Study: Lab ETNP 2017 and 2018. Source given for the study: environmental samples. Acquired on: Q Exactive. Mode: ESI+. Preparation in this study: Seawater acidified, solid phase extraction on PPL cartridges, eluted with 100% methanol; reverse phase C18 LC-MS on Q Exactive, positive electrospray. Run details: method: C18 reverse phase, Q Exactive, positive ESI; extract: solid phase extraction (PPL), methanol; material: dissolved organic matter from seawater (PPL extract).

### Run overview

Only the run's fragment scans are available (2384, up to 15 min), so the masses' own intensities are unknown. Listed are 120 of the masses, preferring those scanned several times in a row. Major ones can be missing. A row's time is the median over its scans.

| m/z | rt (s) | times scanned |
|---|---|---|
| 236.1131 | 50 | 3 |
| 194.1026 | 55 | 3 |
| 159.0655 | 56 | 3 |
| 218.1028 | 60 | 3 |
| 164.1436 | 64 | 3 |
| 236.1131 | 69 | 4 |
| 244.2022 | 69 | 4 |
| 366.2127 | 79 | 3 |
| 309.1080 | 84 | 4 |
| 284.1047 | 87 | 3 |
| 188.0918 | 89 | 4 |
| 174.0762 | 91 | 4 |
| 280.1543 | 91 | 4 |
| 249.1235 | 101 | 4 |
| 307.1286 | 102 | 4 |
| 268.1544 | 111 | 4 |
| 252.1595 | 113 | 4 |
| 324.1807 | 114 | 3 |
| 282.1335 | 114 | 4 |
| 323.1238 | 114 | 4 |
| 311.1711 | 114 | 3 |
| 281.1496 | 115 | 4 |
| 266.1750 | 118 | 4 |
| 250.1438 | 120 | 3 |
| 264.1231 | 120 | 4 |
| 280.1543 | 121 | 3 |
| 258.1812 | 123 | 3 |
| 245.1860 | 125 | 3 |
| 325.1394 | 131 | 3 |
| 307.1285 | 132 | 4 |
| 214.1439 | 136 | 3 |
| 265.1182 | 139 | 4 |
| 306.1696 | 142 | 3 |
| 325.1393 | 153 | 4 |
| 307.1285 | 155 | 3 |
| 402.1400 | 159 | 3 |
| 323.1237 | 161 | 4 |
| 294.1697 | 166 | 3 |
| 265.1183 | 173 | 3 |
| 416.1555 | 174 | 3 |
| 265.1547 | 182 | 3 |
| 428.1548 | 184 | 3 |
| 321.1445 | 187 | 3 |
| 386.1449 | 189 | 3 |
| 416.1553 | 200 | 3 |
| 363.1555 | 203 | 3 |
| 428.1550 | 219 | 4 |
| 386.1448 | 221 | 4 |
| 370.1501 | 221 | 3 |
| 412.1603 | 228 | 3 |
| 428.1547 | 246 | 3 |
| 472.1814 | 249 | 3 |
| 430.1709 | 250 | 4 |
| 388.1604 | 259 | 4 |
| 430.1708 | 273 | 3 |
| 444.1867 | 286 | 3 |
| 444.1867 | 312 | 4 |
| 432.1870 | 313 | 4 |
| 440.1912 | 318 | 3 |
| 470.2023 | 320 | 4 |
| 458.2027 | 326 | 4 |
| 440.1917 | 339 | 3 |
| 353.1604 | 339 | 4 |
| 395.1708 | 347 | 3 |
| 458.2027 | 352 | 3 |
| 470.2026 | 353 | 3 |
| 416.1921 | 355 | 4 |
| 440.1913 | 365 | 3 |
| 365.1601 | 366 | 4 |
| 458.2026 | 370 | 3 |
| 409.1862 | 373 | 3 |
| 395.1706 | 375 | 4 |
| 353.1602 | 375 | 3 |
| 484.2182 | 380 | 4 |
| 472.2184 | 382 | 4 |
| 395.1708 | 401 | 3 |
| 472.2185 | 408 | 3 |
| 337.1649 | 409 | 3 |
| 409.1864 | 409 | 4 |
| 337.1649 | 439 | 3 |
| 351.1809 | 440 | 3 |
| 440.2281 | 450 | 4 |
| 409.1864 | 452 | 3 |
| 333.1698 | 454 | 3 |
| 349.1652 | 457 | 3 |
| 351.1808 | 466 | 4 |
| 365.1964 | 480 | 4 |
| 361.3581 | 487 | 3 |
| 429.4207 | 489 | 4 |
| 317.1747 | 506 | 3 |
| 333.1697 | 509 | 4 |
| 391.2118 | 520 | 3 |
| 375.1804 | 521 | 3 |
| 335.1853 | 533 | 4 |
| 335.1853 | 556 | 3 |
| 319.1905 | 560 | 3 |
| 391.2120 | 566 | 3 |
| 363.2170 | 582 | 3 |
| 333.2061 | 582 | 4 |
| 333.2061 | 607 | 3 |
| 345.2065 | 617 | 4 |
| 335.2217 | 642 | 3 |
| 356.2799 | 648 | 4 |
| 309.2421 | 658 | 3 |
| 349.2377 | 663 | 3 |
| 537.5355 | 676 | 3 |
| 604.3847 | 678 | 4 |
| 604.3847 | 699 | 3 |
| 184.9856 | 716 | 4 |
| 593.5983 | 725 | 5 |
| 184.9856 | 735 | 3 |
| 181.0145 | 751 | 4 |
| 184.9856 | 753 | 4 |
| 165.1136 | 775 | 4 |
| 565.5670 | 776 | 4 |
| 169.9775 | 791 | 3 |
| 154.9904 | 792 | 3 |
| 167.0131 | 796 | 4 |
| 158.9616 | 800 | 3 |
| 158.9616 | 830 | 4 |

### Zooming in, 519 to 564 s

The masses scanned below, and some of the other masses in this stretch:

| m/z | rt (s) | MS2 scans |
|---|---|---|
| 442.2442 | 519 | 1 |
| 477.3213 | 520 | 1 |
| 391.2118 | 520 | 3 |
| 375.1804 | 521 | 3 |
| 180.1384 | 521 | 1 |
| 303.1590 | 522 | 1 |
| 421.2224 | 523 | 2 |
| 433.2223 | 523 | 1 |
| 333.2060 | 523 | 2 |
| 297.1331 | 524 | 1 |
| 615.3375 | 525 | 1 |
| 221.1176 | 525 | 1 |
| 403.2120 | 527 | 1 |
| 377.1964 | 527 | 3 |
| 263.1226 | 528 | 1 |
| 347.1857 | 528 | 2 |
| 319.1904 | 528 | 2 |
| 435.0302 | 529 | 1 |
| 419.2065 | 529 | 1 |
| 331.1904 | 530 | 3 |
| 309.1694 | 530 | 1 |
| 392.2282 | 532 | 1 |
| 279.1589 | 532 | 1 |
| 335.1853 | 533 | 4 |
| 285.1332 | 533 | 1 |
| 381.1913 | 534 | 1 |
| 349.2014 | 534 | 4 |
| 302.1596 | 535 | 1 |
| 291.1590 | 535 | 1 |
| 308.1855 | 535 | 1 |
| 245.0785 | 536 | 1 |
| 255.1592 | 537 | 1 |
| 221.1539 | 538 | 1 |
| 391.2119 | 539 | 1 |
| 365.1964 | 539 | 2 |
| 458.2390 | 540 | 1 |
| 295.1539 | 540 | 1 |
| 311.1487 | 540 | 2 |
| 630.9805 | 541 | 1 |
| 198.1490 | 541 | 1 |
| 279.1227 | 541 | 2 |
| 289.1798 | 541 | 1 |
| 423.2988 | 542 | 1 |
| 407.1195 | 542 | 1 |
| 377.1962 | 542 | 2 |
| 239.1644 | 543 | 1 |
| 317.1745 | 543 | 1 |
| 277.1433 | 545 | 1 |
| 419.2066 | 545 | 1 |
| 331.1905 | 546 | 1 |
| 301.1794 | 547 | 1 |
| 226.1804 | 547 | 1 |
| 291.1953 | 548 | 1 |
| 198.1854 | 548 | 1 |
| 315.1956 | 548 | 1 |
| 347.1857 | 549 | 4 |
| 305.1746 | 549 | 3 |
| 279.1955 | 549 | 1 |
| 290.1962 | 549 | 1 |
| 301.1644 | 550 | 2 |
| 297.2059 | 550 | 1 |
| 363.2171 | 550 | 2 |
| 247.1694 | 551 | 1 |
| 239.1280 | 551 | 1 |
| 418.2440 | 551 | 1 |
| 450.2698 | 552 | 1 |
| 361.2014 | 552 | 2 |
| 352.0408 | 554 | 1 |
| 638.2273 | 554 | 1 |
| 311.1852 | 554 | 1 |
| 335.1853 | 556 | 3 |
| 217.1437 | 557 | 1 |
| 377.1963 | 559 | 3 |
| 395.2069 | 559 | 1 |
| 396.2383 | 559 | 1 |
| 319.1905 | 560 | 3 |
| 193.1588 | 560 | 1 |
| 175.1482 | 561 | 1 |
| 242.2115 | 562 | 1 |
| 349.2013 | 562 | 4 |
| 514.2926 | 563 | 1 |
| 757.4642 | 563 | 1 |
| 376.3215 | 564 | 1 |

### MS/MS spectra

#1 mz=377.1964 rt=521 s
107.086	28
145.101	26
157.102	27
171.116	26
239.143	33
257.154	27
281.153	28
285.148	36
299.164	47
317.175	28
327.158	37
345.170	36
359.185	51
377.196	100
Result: C21H29O6+; most likely C21H28O6 as [M+H]+. No structure assigned. Class: Prenol lipids.
Peaks:
m/z 107.086 C8H11+
m/z 145.101 C11H13+
m/z 157.102 C12H13+
m/z 171.116 C13H15+
m/z 239.143 C17H19O+ (loss of C4H10O5)
m/z 257.154 C17H21O2+ (loss of C4H8O4)
m/z 281.153 C19H21O2+
m/z 285.148 C18H21O3+ (loss of C3H8O3)
m/z 299.164 C19H23O3+ (loss of C2H6O3)
m/z 317.175 C19H25O4+ (loss of C2H4O2)
m/z 327.158 C20H23O4+
m/z 345.170 C20H25O5+ (loss of CH4O)
m/z 359.185 C21H27O5+ (loss of H2O)
m/z 377.196 precursor

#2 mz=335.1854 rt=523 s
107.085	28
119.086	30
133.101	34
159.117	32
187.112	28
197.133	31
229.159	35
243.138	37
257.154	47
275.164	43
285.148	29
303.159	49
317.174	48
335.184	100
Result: The ion is C19H27O5+.
Peaks:
m/z 107.085 C8H11+
m/z 119.086 C9H11+
m/z 133.101 C10H13+
m/z 159.117 C12H15+ (loss of C7H12O5)
m/z 187.112 C13H15O+ (loss of C6H12O4)
m/z 197.133 C15H17+ (loss of C4H10O5)
m/z 229.159 C16H21O+ (loss of C3H6O4)
m/z 243.138 C16H19O2+ (loss of C3H8O3)
m/z 257.154 C17H21O2+ (loss of C2H6O3)
m/z 275.164 C17H23O3+ (loss of C2H4O2)
m/z 285.148 C18H21O3+
m/z 303.159 C18H23O4+ (loss of CH4O)
m/z 317.174 C19H25O4+ (loss of H2O)
m/z 335.184 precursor

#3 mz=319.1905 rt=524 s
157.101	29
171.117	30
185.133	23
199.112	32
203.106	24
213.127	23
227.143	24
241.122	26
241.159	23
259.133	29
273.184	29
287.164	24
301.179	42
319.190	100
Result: The ion is C19H27O4+.
Peaks:
m/z 157.101 C12H13+ (loss of C7H14O4)
m/z 171.117 C13H15+ (loss of C6H12O4)
m/z 185.133 C14H17+ (loss of C5H10O4)
m/z 199.112 C14H15O+ (loss of C5H12O3)
m/z 203.106 C13H15O2+ (loss of C6H12O2)
m/z 213.127 C15H17O+ (loss of C4H10O3)
m/z 227.143 C16H19O+ (loss of C3H8O3)
m/z 241.122 C16H17O2+
m/z 241.159 C17H21O+ (loss of C2H6O3)
m/z 259.133 C16H19O3+ (loss of C3H8O)
m/z 273.184 C18H25O2+ (loss of CH2O2)
m/z 287.164 C18H23O3+ (loss of CH4O)
m/z 301.179 C19H25O3+ (loss of H2O)
m/z 319.190 precursor

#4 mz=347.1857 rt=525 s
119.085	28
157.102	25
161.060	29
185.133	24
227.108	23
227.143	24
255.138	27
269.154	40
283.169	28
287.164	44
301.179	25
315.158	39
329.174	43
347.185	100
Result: The ion is C20H27O5+.
Peaks:
m/z 119.085 C9H11+
m/z 157.102 C12H13+ (loss of C8H14O5)
m/z 161.060 C10H9O2+ (loss of C10H18O3)
m/z 185.133 C14H17+ (loss of C6H10O5)
m/z 227.108 C15H15O2+ (loss of C5H12O3)
m/z 227.143 C16H19O+ (loss of C4H8O4)
m/z 255.138 C17H19O2+ (loss of C3H8O3)
m/z 269.154 C18H21O2+ (loss of C2H6O3)
m/z 283.169 C19H23O2+ (loss of CH2O2 + H2O)
m/z 287.164 C18H23O3+ (loss of C2H4O2)
m/z 301.179 C19H25O3+ (loss of CH2O2)
m/z 315.158 C19H23O4+ (loss of CH4O)
m/z 329.174 C20H25O4+ (loss of H2O)
m/z 347.185 precursor

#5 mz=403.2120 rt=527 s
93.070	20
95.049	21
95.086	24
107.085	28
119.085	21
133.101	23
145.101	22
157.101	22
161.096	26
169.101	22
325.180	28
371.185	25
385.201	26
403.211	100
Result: The ion is C23H31O6+.
Peaks:
m/z 93.070 C7H9+
m/z 95.049 C6H7O+
m/z 95.086 C7H11+
m/z 107.085 C8H11+
m/z 119.085 C9H11+
m/z 133.101 C10H13+
m/z 145.101 C11H13+
m/z 157.101 C12H13+
m/z 161.096 C11H13O+
m/z 169.101 C13H13+
m/z 325.180 C21H25O3+ (loss of C2H6O3)
m/z 371.185 C22H27O5+ (loss of CH4O)
m/z 385.201 C23H29O5+ (loss of H2O)
m/z 403.211 precursor

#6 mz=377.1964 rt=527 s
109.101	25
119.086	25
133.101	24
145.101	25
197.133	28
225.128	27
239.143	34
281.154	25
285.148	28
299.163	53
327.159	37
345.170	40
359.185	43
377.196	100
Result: C21H29O6+; most likely C21H28O6 as [M+H]+. No structure assigned. Class: Prenol lipids.
Peaks:
m/z 109.101 C8H13+
m/z 119.086 C9H11+
m/z 133.101 C10H13+
m/z 145.101 C11H13+
m/z 197.133 C15H17+ (loss of C6H12O6)
m/z 225.128 C16H17O+ (loss of C5H12O5)
m/z 239.143 C17H19O+ (loss of C4H10O5)
m/z 281.154 C19H21O2+
m/z 285.148 C18H21O3+ (loss of C3H8O3)
m/z 299.163 C19H23O3+ (loss of C2H6O3)
m/z 327.159 C20H23O4+
m/z 345.170 C20H25O5+ (loss of CH4O)
m/z 359.185 C21H27O5+ (loss of H2O)
m/z 377.196 precursor

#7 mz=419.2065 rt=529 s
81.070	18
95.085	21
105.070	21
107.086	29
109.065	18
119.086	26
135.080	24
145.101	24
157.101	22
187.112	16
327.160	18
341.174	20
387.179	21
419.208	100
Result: C23H31O7+; most likely C23H30O7 as [M+H]+. No structure assigned.
Peaks:
m/z 81.070 C6H9+
m/z 95.085 C7H11+
m/z 105.070 C8H9+
m/z 107.086 C8H11+
m/z 109.065 C7H9O+
m/z 119.086 C9H11+
m/z 135.080 C9H11O+
m/z 145.101 C11H13+
m/z 157.101 C12H13+
m/z 187.112 C13H15O+
m/z 327.160 C20H23O4+ (loss of C3H8O3)
m/z 341.174 C21H25O4+ (loss of C2H6O3)
m/z 387.179 C22H27O6+ (loss of CH4O)
m/z 419.208 precursor

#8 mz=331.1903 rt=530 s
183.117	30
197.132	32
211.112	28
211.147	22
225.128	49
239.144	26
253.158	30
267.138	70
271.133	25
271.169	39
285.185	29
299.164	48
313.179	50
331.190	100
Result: The ion is C20H27O4+.
Peaks:
m/z 183.117 C14H15+ (loss of C6H12O4)
m/z 197.132 C15H17+ (loss of C5H10O4)
m/z 211.112 C15H15O+ (loss of C5H12O3)
m/z 211.147 C16H19+ (loss of C4H8O4)
m/z 225.128 C16H17O+ (loss of C4H10O3)
m/z 239.144 C17H19O+ (loss of C3H8O3)
m/z 253.158 C18H21O+ (loss of C2H6O3)
m/z 267.138 C18H19O2+
m/z 271.133 C17H19O3+ (loss of C3H8O)
m/z 271.169 C18H23O2+ (loss of C2H4O2)
m/z 285.185 C19H25O2+ (loss of CH2O2)
m/z 299.164 C19H23O3+ (loss of CH4O)
m/z 313.179 C20H25O3+ (loss of H2O)
m/z 331.190 precursor

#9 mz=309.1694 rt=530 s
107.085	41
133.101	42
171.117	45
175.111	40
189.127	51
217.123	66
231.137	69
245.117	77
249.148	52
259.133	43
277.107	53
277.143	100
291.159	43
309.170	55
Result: The ion is C17H25O5+.
Peaks:
m/z 107.085 C8H11+
m/z 133.101 C10H13+ (loss of C7H12O5)
m/z 171.117 C13H15+ (loss of C4H10O5)
m/z 175.111 C12H15O+ (loss of C5H10O4)
m/z 189.127 C13H17O+ (loss of C4H8O4)
m/z 217.123 C14H17O2+ (loss of C3H8O3)
m/z 231.137 C15H19O2+ (loss of C2H6O3)
m/z 245.117 C15H17O3+
m/z 249.148 C15H21O3+ (loss of C2H4O2)
m/z 259.133 C16H19O3+
m/z 277.143 C16H21O4+ (loss of CH4O)
m/z 291.159 C17H23O4+ (loss of H2O)
m/z 309.170 precursor

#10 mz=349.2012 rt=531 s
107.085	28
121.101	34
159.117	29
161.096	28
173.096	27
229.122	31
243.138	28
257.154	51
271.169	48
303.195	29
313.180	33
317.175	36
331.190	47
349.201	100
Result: The ion is C20H29O5+.
Peaks:
m/z 107.085 C8H11+
m/z 121.101 C9H13+
m/z 159.117 C12H15+ (loss of C8H14O5)
m/z 161.096 C11H13O+ (loss of C9H16O4)
m/z 173.096 C12H13O+ (loss of C8H16O4)
m/z 229.122 C15H17O2+ (loss of C5H12O3)
m/z 243.138 C16H19O2+ (loss of C4H10O3)
m/z 257.154 C17H21O2+ (loss of C3H8O3)
m/z 271.169 C18H23O2+ (loss of C2H6O3)
m/z 303.195 C19H27O3+ (loss of CH2O2)
m/z 313.180 C20H25O3+ (loss of 2 H2O)
m/z 317.175 C19H25O4+ (loss of CH4O)
m/z 331.190 C20H27O4+ (loss of H2O)
m/z 349.201 precursor

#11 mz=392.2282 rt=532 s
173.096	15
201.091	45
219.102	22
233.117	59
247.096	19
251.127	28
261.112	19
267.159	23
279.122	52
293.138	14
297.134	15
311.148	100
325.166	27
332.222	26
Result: C18H34NO8+; most likely C18H30O8 as [M+NH4]+. No structure assigned.
Structure candidates for C18H30O8 [M+NH4]+, most likely first:
tetramethyl decane-1,1,10,10-tetracarboxylate, COC(=O)C(CCCCCCCCC(C(=O)OC)C(=O)OC)C(=O)OC (10%)
tetramethyl decane-1,5,6,10-tetracarboxylate, COC(=O)CCCCC(C(=O)OC)C(CCCCC(=O)OC)C(=O)OC (5%)
other (85%)
Peaks:
m/z 173.096 C12H13O+
m/z 201.091 C13H13O2+
m/z 261.112 C15H17O4+
m/z 267.159 C15H23O4+
m/z 279.122 C15H19O5+
m/z 293.138 C16H21O5+
m/z 297.134 C15H21O6+
m/z 311.148 C16H23O6+
m/z 325.166 C17H25O6+

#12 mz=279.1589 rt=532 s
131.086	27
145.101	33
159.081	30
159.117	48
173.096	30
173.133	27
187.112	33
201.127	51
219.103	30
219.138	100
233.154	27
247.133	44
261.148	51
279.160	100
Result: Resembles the [M+H]+ spectrum of a known compound (CC(C(=O)O)=C1CCC2(C)CCC(=O)C(C)C2C1=O, m/z 265.1434); the precursor differs by +CH2. (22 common, 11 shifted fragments) So [M+H]+ of C16H22O4. The formula is firmer than the structure.
Peaks:
m/z 131.086 C10H11+ (loss of C6H12O4)
m/z 145.101 C11H13+ (loss of C5H10O4)
m/z 159.081 C11H11O+ (loss of C5H12O3)
m/z 159.117 C12H15+ (loss of C4H8O4)
m/z 173.096 C12H13O+ (loss of C4H10O3)
m/z 173.133 C13H17+ (loss of C3H6O4)
m/z 187.112 C13H15O+ (loss of C3H8O3)
m/z 201.127 C14H17O+ (loss of C2H6O3)
m/z 219.138 C14H19O2+ (loss of C2H4O2)
m/z 233.154 C15H21O2+ (loss of CH2O2)
m/z 247.133 C15H19O3+ (loss of CH4O)
m/z 261.148 C16H21O3+ (loss of H2O)
m/z 279.160 precursor

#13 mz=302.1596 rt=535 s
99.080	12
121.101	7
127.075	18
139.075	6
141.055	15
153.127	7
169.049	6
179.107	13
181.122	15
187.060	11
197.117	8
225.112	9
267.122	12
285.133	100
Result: C14H24NO6+; most likely C14H20O6 as [M+NH4]+. No structure assigned.
Peaks:
m/z 99.080 C6H11O+
m/z 121.101 C9H13+ (loss of C5H11NO6)
m/z 127.075 C7H11O2+ (loss of C7H13NO4)
m/z 139.075 C8H11O2+ (loss of C6H13NO4)
m/z 141.055 C7H9O3+ (loss of C7H15NO3)
m/z 153.127 C10H17O+ (loss of C4H7NO5)
m/z 169.049 C8H9O4+ (loss of C6H15NO2)
m/z 179.107 C11H15O2+ (loss of C3H9NO4)
m/z 181.122 C11H17O2+ (loss of C3H7NO4)
m/z 187.060 C8H11O5+ (loss of C6H13NO)
m/z 197.117 C11H17O3+ (loss of C3H7NO3)
m/z 225.112 C12H17O4+ (loss of C2H7NO2)
m/z 267.122 C14H19O5+ (loss of H2O + NH3)
m/z 285.133 C14H21O6+ (loss of NH3)

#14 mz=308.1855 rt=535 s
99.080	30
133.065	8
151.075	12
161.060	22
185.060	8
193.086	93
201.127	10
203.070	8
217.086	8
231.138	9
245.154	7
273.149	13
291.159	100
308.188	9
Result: C17H26NO4+; most likely C17H22O4 as [M+NH4]+. No structure assigned.
Peaks:
m/z 99.080 C6H11O+
m/z 133.065 C9H9O+ (loss of C8H17NO3)
m/z 151.075 C9H11O2+ (loss of C8H15NO2)
m/z 161.060 C10H9O2+ (loss of C7H17NO2)
m/z 193.086 C11H13O3+ (loss of C6H13NO)
m/z 201.127 C14H17O+ (loss of C3H9NO3)
m/z 231.138 C15H19O2+ (loss of C2H7NO2)
m/z 245.154 C16H21O2+ (loss of CH5NO2)
m/z 273.149 C17H21O3+ (loss of H2O + NH3)
m/z 291.159 C17H23O4+ (loss of NH3)
m/z 308.188 precursor

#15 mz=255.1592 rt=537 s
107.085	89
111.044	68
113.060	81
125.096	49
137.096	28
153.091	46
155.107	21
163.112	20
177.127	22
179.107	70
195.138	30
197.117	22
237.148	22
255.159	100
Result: The ion is C14H23O4+.
Peaks:
m/z 107.085 C8H11+ (loss of C6H12O4)
m/z 111.044 C6H7O2+ (loss of C8H16O2)
m/z 113.060 C6H9O2+ (loss of C8H14O2)
m/z 125.096 C8H13O+ (loss of C6H10O3)
m/z 137.096 C9H13O+ (loss of C5H10O3)
m/z 153.091 C9H13O2+ (loss of C5H10O2)
m/z 155.107 C9H15O2+ (loss of C5H8O2)
m/z 163.112 C11H15O+ (loss of C3H8O3)
m/z 177.127 C12H17O+ (loss of C2H6O3)
m/z 179.107 C11H15O2+ (loss of C3H8O2)
m/z 195.138 C12H19O2+ (loss of C2H4O2)
m/z 197.117 C11H17O3+ (loss of C3H6O)
m/z 237.148 C14H21O3+ (loss of H2O)
m/z 255.159 precursor

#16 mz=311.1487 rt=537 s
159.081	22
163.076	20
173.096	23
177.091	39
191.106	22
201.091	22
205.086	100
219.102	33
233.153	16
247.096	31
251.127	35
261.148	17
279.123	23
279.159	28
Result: C16H23O6+; most likely C16H22O6 as [M+H]+. No structure assigned.
Peaks:
m/z 159.081 C11H11O+ (loss of C5H12O5)
m/z 163.076 C10H11O2+ (loss of C6H12O4)
m/z 173.096 C12H13O+ (loss of C4H10O5)
m/z 177.091 C11H13O2+ (loss of C5H10O4)
m/z 191.106 C12H15O2+ (loss of C4H8O4)
m/z 201.091 C13H13O2+
m/z 205.086 C12H13O3+ (loss of C4H10O3)
m/z 219.102 C13H15O3+ (loss of C3H8O3)
m/z 233.153 C15H21O2+ (loss of CH2O4)
m/z 247.096 C14H15O4+
m/z 279.123 C15H19O5+ (loss of CH4O)

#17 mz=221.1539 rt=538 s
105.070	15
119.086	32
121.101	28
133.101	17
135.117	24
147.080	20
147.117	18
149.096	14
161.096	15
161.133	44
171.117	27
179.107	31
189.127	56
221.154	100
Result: The ion is C14H21O2+.
Peaks:
m/z 105.070 C8H9+ (loss of C6H12O2)
m/z 119.086 C9H11+ (loss of C5H10O2)
m/z 121.101 C9H13+ (loss of C5H8O2)
m/z 133.101 C10H13+ (loss of C4H8O2)
m/z 135.117 C10H15+ (loss of C4H6O2)
m/z 147.080 C10H11O+ (loss of C4H10O)
m/z 147.117 C11H15+ (loss of C3H6O2)
m/z 149.096 C10H13O+ (loss of C4H8O)
m/z 161.096 C11H13O+ (loss of C3H8O)
m/z 161.133 C12H17+ (loss of C2H4O2)
m/z 171.117 C13H15+
m/z 179.107 C11H15O2+ (loss of C3H6)
m/z 189.127 C13H17O+ (loss of CH4O)
m/z 221.154 precursor

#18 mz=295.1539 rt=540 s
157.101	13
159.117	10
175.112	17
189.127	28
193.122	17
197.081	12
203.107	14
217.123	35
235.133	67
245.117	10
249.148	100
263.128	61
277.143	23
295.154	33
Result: C16H23O5+; most likely C16H22O5 as [M+H]+. No structure assigned.
Peaks:
m/z 157.101 C12H13+ (loss of C4H10O5)
m/z 159.117 C12H15+ (loss of C4H8O5)
m/z 175.112 C12H15O+ (loss of C4H8O4)
m/z 189.127 C13H17O+ (loss of C3H6O4)
m/z 193.122 C12H17O2+ (loss of C4H6O3)
m/z 197.081 C10H13O4+ (loss of C6H10O)
m/z 203.107 C13H15O2+ (loss of C3H8O3)
m/z 217.123 C14H17O2+ (loss of C2H6O3)
m/z 235.133 C14H19O3+ (loss of C2H4O2)
m/z 245.117 C15H17O3+
m/z 249.148 C15H21O3+ (loss of CH2O2)
m/z 263.128 C15H19O4+ (loss of CH4O)
m/z 277.143 C16H21O4+ (loss of H2O)
m/z 295.154 precursor

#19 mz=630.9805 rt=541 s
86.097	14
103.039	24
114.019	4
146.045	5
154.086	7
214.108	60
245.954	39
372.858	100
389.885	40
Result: By mass alone: 154.086 C8H12NO2+, 103.039 C4H7O3+, 86.097 C5H12N+. No formula scored well. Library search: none.

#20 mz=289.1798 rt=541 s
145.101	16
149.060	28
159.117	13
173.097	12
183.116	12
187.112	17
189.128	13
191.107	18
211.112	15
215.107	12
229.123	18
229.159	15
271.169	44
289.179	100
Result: The ion is C18H25O3+.
Peaks:
m/z 145.101 C11H13+ (loss of C7H12O3)
m/z 149.060 C9H9O2+ (loss of C9H16O)
m/z 159.117 C12H15+ (loss of C6H10O3)
m/z 173.097 C12H13O+ (loss of C6H12O2)
m/z 183.116 C14H15+ (loss of C4H10O3)
m/z 187.112 C13H15O+ (loss of C5H10O2)
m/z 189.128 C13H17O+ (loss of C5H8O2)
m/z 191.107 C12H15O2+ (loss of C6H10O)
m/z 211.112 C15H15O+
m/z 215.107 C14H15O2+ (loss of C4H10O)
m/z 229.123 C15H17O2+ (loss of C3H8O)
m/z 229.159 C16H21O+ (loss of C2H4O2)
m/z 271.169 C18H23O2+ (loss of H2O)
m/z 289.179 precursor

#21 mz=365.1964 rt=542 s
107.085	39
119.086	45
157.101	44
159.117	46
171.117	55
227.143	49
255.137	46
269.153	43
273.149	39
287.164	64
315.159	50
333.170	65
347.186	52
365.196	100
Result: C20H29O6+; most likely C20H28O6 as [M+H]+. No structure assigned.
Peaks:
m/z 107.085 C8H11+
m/z 119.086 C9H11+
m/z 157.101 C12H13+
m/z 159.117 C12H15+
m/z 171.117 C13H15+ (loss of C7H14O6)
m/z 227.143 C16H19O+ (loss of C4H10O5)
m/z 255.137 C17H19O2+
m/z 269.153 C18H21O2+
m/z 273.149 C17H21O3+ (loss of C3H8O3)
m/z 287.164 C18H23O3+ (loss of C2H6O3)
m/z 315.159 C19H23O4+
m/z 333.170 C19H25O5+ (loss of CH4O)
m/z 347.186 C20H27O5+ (loss of H2O)
m/z 365.196 precursor

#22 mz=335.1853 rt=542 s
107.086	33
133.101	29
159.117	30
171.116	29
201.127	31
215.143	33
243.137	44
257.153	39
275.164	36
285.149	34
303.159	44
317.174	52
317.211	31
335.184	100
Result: The ion is C19H27O5+.
Peaks:
m/z 107.086 C8H11+
m/z 133.101 C10H13+
m/z 159.117 C12H15+ (loss of C7H12O5)
m/z 171.116 C13H15+ (loss of C6H12O5)
m/z 201.127 C14H17O+ (loss of C5H10O4)
m/z 215.143 C15H19O+ (loss of C4H8O4)
m/z 257.153 C17H21O2+ (loss of C2H6O3)
m/z 275.164 C17H23O3+ (loss of C2H4O2)
m/z 285.149 C18H21O3+
m/z 303.159 C18H23O4+ (loss of CH4O)
m/z 317.174 C19H25O4+ (loss of H2O)
m/z 335.184 precursor

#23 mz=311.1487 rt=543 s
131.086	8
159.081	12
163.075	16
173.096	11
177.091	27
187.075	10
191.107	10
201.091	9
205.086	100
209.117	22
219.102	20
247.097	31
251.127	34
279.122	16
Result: C16H23O6+; most likely C16H22O6 as [M+H]+. No structure assigned.
Structure candidates for C16H22O6 [M+H]+, most likely first:
COC(=O)CCc1oc(CCCC(C)=O)c(C)c1C(=O)OC (12%)
trimethyl 6,7-dimethylidenecyclooctane-1,1,4-tricarboxylate, C=C1CC(C(=O)OC)CCC(C(=O)OC)(C(=O)OC)CC1=C (3%)
other (85%)
Peaks:
m/z 131.086 C10H11+ (loss of C6H12O6)
m/z 159.081 C11H11O+ (loss of C5H12O5)
m/z 163.075 C10H11O2+ (loss of C6H12O4)
m/z 173.096 C12H13O+ (loss of C4H10O5)
m/z 177.091 C11H13O2+ (loss of C5H10O4)
m/z 191.107 C12H15O2+ (loss of C4H8O4)
m/z 201.091 C13H13O2+
m/z 205.086 C12H13O3+ (loss of C4H10O3)
m/z 209.117 C12H17O3+ (loss of C4H6O3)
m/z 219.102 C13H15O3+ (loss of C3H8O3)
m/z 247.097 C14H15O4+
m/z 251.127 C14H19O4+ (loss of C2H4O2)
m/z 279.122 C15H19O5+ (loss of CH4O)

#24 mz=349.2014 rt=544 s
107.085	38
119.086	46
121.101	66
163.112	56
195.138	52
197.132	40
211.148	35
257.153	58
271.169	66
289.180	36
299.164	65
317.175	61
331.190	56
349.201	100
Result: The ion is C20H29O5+.
Peaks:
m/z 107.085 C8H11+
m/z 119.086 C9H11+
m/z 121.101 C9H13+
m/z 163.112 C11H15O+ (loss of C9H14O4)
m/z 195.138 C12H19O2+ (loss of C8H10O3)
m/z 197.132 C15H17+ (loss of C5H12O5)
m/z 211.148 C16H19+ (loss of C4H10O5)
m/z 257.153 C17H21O2+ (loss of C3H8O3)
m/z 271.169 C18H23O2+ (loss of C2H6O3)
m/z 289.180 C18H25O3+ (loss of C2H4O2)
m/z 299.164 C19H23O3+
m/z 317.175 C19H25O4+ (loss of CH4O)
m/z 331.190 C20H27O4+ (loss of H2O)
m/z 349.201 precursor

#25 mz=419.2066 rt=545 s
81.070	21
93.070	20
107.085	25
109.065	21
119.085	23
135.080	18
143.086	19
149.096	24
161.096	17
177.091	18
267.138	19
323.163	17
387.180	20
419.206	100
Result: The ion is C23H31O7+.
Peaks:
m/z 81.070 C6H9+
m/z 93.070 C7H9+
m/z 107.085 C8H11+
m/z 109.065 C7H9O+
m/z 119.085 C9H11+
m/z 135.080 C9H11O+
m/z 143.086 C11H11+
m/z 149.096 C10H13O+
m/z 161.096 C11H13O+
m/z 177.091 C11H13O2+
m/z 267.138 C18H19O2+ (loss of C5H12O5)
m/z 323.163 C21H23O3+
m/z 387.180 C22H27O6+ (loss of CH4O)
m/z 419.206 precursor

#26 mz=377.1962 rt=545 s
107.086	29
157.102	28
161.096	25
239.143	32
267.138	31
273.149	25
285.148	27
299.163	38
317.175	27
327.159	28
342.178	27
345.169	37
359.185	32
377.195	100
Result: The ion is C21H29O6+.
Peaks:
m/z 107.086 C8H11+
m/z 157.102 C12H13+
m/z 161.096 C11H13O+
m/z 239.143 C17H19O+ (loss of C4H10O5)
m/z 267.138 C18H19O2+
m/z 273.149 C17H21O3+ (loss of C4H8O3)
m/z 285.148 C18H21O3+ (loss of C3H8O3)
m/z 299.163 C19H23O3+ (loss of C2H6O3)
m/z 317.175 C19H25O4+ (loss of C2H4O2)
m/z 327.159 C20H23O4+
m/z 345.169 C20H25O5+ (loss of CH4O)
m/z 359.185 C21H27O5+ (loss of H2O)
m/z 377.195 precursor

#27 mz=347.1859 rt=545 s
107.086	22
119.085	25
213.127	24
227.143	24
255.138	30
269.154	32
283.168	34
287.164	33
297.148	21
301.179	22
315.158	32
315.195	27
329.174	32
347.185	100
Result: The ion is C20H27O5+.
Peaks:
m/z 107.086 C8H11+
m/z 119.085 C9H11+
m/z 213.127 C15H17O+ (loss of C5H10O4)
m/z 227.143 C16H19O+ (loss of C4H8O4)
m/z 255.138 C17H19O2+ (loss of C3H8O3)
m/z 269.154 C18H21O2+ (loss of C2H6O3)
m/z 283.168 C19H23O2+ (loss of CH2O2 + H2O)
m/z 287.164 C18H23O3+ (loss of C2H4O2)
m/z 297.148 C19H21O3+
m/z 301.179 C19H25O3+ (loss of CH2O2)
m/z 315.158 C19H23O4+ (loss of CH4O)
m/z 329.174 C20H25O4+ (loss of H2O)
m/z 347.185 precursor

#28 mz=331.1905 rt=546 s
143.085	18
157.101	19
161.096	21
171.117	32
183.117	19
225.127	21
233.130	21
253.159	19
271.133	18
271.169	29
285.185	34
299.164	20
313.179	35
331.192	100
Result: The ion is C20H27O4+.
Peaks:
m/z 143.085 C11H11+ (loss of C9H16O4)
m/z 157.101 C12H13+ (loss of C8H14O4)
m/z 161.096 C11H13O+ (loss of C9H14O3)
m/z 171.117 C13H15+ (loss of C7H12O4)
m/z 183.117 C14H15+ (loss of C6H12O4)
m/z 225.127 C16H17O+ (loss of C4H10O3)
m/z 253.159 C18H21O+ (loss of C2H6O3)
m/z 271.133 C17H19O3+ (loss of C3H8O)
m/z 271.169 C18H23O2+ (loss of C2H4O2)
m/z 285.185 C19H25O2+ (loss of CH2O2)
m/z 299.164 C19H23O3+ (loss of CH4O)
m/z 313.179 C20H25O3+ (loss of H2O)
m/z 331.192 precursor

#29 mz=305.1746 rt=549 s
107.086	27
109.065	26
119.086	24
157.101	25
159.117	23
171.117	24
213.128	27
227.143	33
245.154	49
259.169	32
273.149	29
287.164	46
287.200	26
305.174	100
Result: The ion is C18H25O4+.
Peaks:
m/z 107.086 C8H11+ (loss of C10H14O4)
m/z 109.065 C7H9O+ (loss of C11H16O3)
m/z 119.086 C9H11+ (loss of C9H14O4)
m/z 157.101 C12H13+ (loss of C6H12O4)
m/z 159.117 C12H15+ (loss of C6H10O4)
m/z 171.117 C13H15+ (loss of C5H10O4)
m/z 213.128 C15H17O+ (loss of C3H8O3)
m/z 227.143 C16H19O+ (loss of C2H6O3)
m/z 245.154 C16H21O2+ (loss of C2H4O2)
m/z 259.169 C17H23O2+ (loss of CH2O2)
m/z 273.149 C17H21O3+ (loss of CH4O)
m/z 287.164 C18H23O3+ (loss of H2O)
m/z 305.174 precursor

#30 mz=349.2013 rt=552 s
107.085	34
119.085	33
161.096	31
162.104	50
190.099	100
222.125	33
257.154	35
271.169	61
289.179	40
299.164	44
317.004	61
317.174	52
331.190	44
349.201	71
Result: The ion is C20H29O5+.
Peaks:
m/z 107.085 C8H11+
m/z 119.085 C9H11+
m/z 161.096 C11H13O+ (loss of C9H16O4)
m/z 162.104 C11H14O+•
m/z 190.099 C12H14O2+•
m/z 222.125 C13H18O3+•
m/z 257.154 C17H21O2+ (loss of C3H8O3)
m/z 271.169 C18H23O2+ (loss of C2H6O3)
m/z 289.179 C18H25O3+ (loss of C2H4O2)
m/z 299.164 C19H23O3+
m/z 317.174 C19H25O4+ (loss of CH4O)
m/z 331.190 C20H27O4+ (loss of H2O)
m/z 349.201 precursor

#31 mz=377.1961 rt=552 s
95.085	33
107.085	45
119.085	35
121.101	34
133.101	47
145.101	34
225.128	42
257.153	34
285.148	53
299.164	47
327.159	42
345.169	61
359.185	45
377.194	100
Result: The ion is C21H29O6+. Class: Prenol lipids.
Peaks:
m/z 95.085 C7H11+
m/z 107.085 C8H11+
m/z 119.085 C9H11+
m/z 121.101 C9H13+
m/z 133.101 C10H13+
m/z 145.101 C11H13+
m/z 225.128 C16H17O+ (loss of C5H12O5)
m/z 257.153 C17H21O2+ (loss of C4H8O4)
m/z 285.148 C18H21O3+ (loss of C3H8O3)
m/z 299.164 C19H23O3+ (loss of C2H6O3)
m/z 327.159 C20H23O4+
m/z 345.169 C20H25O5+ (loss of CH4O)
m/z 359.185 C21H27O5+ (loss of H2O)
m/z 377.194 precursor

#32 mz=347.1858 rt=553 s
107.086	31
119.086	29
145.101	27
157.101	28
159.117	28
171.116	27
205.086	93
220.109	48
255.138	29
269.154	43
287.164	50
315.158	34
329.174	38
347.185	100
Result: The ion is C20H27O5+.
Peaks:
m/z 107.086 C8H11+
m/z 119.086 C9H11+
m/z 145.101 C11H13+
m/z 157.101 C12H13+ (loss of C8H14O5)
m/z 159.117 C12H15+ (loss of C8H12O5)
m/z 171.116 C13H15+ (loss of C7H12O5)
m/z 205.086 C12H13O3+ (loss of C8H14O2)
m/z 220.109 C13H16O3+•
m/z 255.138 C17H19O2+ (loss of C3H8O3)
m/z 269.154 C18H21O2+ (loss of C2H6O3)
m/z 287.164 C18H23O3+ (loss of C2H4O2)
m/z 315.158 C19H23O4+ (loss of CH4O)
m/z 329.174 C20H25O4+ (loss of H2O)
m/z 347.185 precursor

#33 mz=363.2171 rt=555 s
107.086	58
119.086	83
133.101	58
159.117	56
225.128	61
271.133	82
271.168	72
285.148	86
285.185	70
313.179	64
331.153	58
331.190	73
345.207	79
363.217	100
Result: The ion is C21H31O5+.
Peaks:
m/z 107.086 C8H11+
m/z 119.086 C9H11+
m/z 133.101 C10H13+
m/z 159.117 C12H15+
m/z 285.148 C18H21O3+
m/z 285.185 C19H25O2+ (loss of C2H6O3)
m/z 313.179 C20H25O3+
m/z 331.190 C20H27O4+ (loss of CH4O)
m/z 345.207 C21H29O4+ (loss of H2O)
m/z 363.217 precursor

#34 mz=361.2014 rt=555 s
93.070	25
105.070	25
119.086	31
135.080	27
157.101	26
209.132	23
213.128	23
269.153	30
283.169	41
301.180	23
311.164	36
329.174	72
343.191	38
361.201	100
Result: The ion is C21H29O5+.
Peaks:
m/z 93.070 C7H9+
m/z 105.070 C8H9+
m/z 119.086 C9H11+
m/z 135.080 C9H11O+
m/z 157.101 C12H13+
m/z 209.132 C16H17+ (loss of C5H12O5)
m/z 213.128 C15H17O+ (loss of C6H12O4)
m/z 269.153 C18H21O2+ (loss of C3H8O3)
m/z 283.169 C19H23O2+ (loss of C2H6O3)
m/z 301.180 C19H25O3+ (loss of C2H4O2)
m/z 311.164 C20H23O3+
m/z 329.174 C20H25O4+ (loss of CH4O)
m/z 343.191 C21H27O4+ (loss of H2O)
m/z 361.201 precursor

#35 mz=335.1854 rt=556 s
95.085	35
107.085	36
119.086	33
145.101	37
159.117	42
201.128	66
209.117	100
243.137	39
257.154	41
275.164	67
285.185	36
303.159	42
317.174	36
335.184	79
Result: The ion is C19H27O5+.
Peaks:
m/z 95.085 C7H11+
m/z 107.085 C8H11+
m/z 119.086 C9H11+
m/z 145.101 C11H13+ (loss of C8H14O5)
m/z 159.117 C12H15+ (loss of C7H12O5)
m/z 201.128 C14H17O+ (loss of C5H10O4)
m/z 209.117 C12H17O3+ (loss of C7H10O2)
m/z 257.154 C17H21O2+ (loss of C2H6O3)
m/z 275.164 C17H23O3+ (loss of C2H4O2)
m/z 303.159 C18H23O4+ (loss of CH4O)
m/z 317.174 C19H25O4+ (loss of H2O)
m/z 335.184 precursor

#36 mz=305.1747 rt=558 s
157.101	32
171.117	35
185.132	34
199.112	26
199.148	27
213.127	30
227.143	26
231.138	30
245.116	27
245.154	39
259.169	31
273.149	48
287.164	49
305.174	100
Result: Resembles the [M+H]+ spectrum of Damsin (C=C1C(=O)OC2C1CCC(C)C1CCC(=O)C12C, m/z 249.1485); the precursor differs by +C3H4O. (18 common, 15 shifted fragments) That gives C18H24O4 ([M+H]+). Treat the relationship as a lead only.
Peaks:
m/z 157.101 C12H13+ (loss of C6H12O4)
m/z 171.117 C13H15+ (loss of C5H10O4)
m/z 185.132 C14H17+ (loss of C4H8O4)
m/z 199.112 C14H15O+ (loss of C4H10O3)
m/z 213.127 C15H17O+ (loss of C3H8O3)
m/z 227.143 C16H19O+ (loss of C2H6O3)
m/z 231.138 C15H19O2+ (loss of C3H6O2)
m/z 245.154 C16H21O2+ (loss of C2H4O2)
m/z 259.169 C17H23O2+ (loss of CH2O2)
m/z 287.164 C18H23O3+ (loss of H2O)
m/z 305.174 precursor

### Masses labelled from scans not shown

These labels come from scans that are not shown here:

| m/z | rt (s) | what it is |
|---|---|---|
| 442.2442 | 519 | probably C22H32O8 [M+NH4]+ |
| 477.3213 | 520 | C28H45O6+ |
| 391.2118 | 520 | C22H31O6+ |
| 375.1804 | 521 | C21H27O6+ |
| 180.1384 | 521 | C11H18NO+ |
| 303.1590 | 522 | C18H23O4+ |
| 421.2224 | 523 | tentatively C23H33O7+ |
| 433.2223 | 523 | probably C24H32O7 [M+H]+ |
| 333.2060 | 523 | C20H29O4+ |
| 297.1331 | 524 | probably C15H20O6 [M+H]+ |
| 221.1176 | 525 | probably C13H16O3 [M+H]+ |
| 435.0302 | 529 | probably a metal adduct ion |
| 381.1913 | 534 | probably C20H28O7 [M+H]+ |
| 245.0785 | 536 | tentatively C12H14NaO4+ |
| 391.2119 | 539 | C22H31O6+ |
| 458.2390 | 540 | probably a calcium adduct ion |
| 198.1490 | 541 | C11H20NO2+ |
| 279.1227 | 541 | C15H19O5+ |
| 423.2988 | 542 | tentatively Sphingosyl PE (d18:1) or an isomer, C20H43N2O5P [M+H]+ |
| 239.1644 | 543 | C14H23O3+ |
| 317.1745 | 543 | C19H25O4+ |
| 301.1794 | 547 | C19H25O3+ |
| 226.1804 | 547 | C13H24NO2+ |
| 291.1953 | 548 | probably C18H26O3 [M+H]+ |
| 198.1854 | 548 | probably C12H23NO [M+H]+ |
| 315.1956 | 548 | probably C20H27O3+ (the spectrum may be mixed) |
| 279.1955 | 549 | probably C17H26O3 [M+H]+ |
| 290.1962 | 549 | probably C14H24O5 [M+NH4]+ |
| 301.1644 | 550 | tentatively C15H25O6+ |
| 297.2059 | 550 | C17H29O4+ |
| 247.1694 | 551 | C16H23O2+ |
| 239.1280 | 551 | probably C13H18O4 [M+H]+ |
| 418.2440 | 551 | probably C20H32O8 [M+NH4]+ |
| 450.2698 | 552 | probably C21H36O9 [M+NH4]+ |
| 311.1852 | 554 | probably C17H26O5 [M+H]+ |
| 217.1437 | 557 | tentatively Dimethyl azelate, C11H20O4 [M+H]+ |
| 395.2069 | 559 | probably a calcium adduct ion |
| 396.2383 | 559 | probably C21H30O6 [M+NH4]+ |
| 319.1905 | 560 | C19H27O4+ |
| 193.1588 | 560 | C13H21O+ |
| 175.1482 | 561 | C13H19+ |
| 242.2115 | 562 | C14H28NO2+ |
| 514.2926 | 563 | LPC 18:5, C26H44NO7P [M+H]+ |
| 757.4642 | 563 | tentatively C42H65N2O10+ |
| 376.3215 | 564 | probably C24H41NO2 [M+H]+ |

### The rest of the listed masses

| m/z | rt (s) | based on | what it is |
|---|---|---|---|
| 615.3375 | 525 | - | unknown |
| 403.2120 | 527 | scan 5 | C23H31O6+ |
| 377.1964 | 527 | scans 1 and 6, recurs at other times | probably C21H28O6 [M+H]+ (perhaps background, or a peak's tail) |
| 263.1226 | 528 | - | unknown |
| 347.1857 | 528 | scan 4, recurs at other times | C20H27O5+ (perhaps background, or a peak's tail) |
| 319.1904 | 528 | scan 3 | C19H27O4+ |
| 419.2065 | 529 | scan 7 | probably C23H30O7 [M+H]+ |
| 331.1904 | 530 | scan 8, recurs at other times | C20H27O4+ (perhaps background, or a peak's tail) |
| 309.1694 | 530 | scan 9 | C17H25O5+ |
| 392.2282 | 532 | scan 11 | probably C18H30O8 [M+NH4]+ |
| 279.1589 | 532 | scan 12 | probably C16H22O4 [M+H]+ |
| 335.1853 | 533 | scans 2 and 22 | C19H27O5+ |
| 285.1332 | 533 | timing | probably [M+H]+ of the molecule that gives 302.1596 (C14H20O6) |
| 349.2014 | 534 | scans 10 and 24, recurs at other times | C20H29O5+ (perhaps background, or a peak's tail) |
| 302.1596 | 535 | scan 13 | probably C14H20O6 [M+NH4]+ |
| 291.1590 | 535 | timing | probably [M+H]+ of the molecule that gives 308.1855 (C17H22O4) |
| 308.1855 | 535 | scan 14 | probably C17H22O4 [M+NH4]+ |
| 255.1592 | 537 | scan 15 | C14H23O4+ |
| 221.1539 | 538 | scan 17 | C14H21O2+ |
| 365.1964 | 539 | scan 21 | probably C20H28O6 [M+H]+ |
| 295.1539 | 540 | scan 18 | probably C16H22O5 [M+H]+ |
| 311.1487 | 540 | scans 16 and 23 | probably C16H22O6 [M+H]+ |
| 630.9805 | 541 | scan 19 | unknown |
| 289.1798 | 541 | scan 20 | C18H25O3+ |
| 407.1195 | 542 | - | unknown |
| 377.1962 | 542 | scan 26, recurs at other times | C21H29O6+ (perhaps background, or a peak's tail) |
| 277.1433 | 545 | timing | probably [M+H-H2O]+ of the molecule that gives 295.1539 (C16H22O5) |
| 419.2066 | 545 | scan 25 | C23H31O7+ |
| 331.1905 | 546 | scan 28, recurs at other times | C20H27O4+ (perhaps background, or a peak's tail) |
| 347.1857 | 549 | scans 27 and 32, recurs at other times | C20H27O5+ (perhaps background, or a peak's tail) |
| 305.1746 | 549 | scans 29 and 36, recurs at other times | probably C18H24O4 [M+H]+ (perhaps background, or a peak's tail) |
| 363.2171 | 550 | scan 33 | C21H31O5+ |
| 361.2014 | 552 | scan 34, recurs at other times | C21H29O5+ (perhaps background, or a peak's tail) |
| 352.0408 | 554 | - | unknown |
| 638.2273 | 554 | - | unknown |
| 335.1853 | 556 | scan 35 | C19H27O5+ |
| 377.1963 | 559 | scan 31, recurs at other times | C21H29O6+ (perhaps background, or a peak's tail) |
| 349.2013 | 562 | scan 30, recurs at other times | C20H29O5+ (perhaps background, or a peak's tail) |

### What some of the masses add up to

- At 535 s, 2 masses probably come from one molecule, C14H20O6: 302.1596 [M+NH4]+ and 285.1332 [M+H]+.
- At 535 s, 2 masses probably come from one molecule, C17H22O4: 308.1855 [M+NH4]+ and 291.1590 [M+H]+.
- At 540 s, 2 masses probably come from one molecule, C16H22O5: 295.1539 [M+H]+ and 277.1433 [M+H-H2O]+.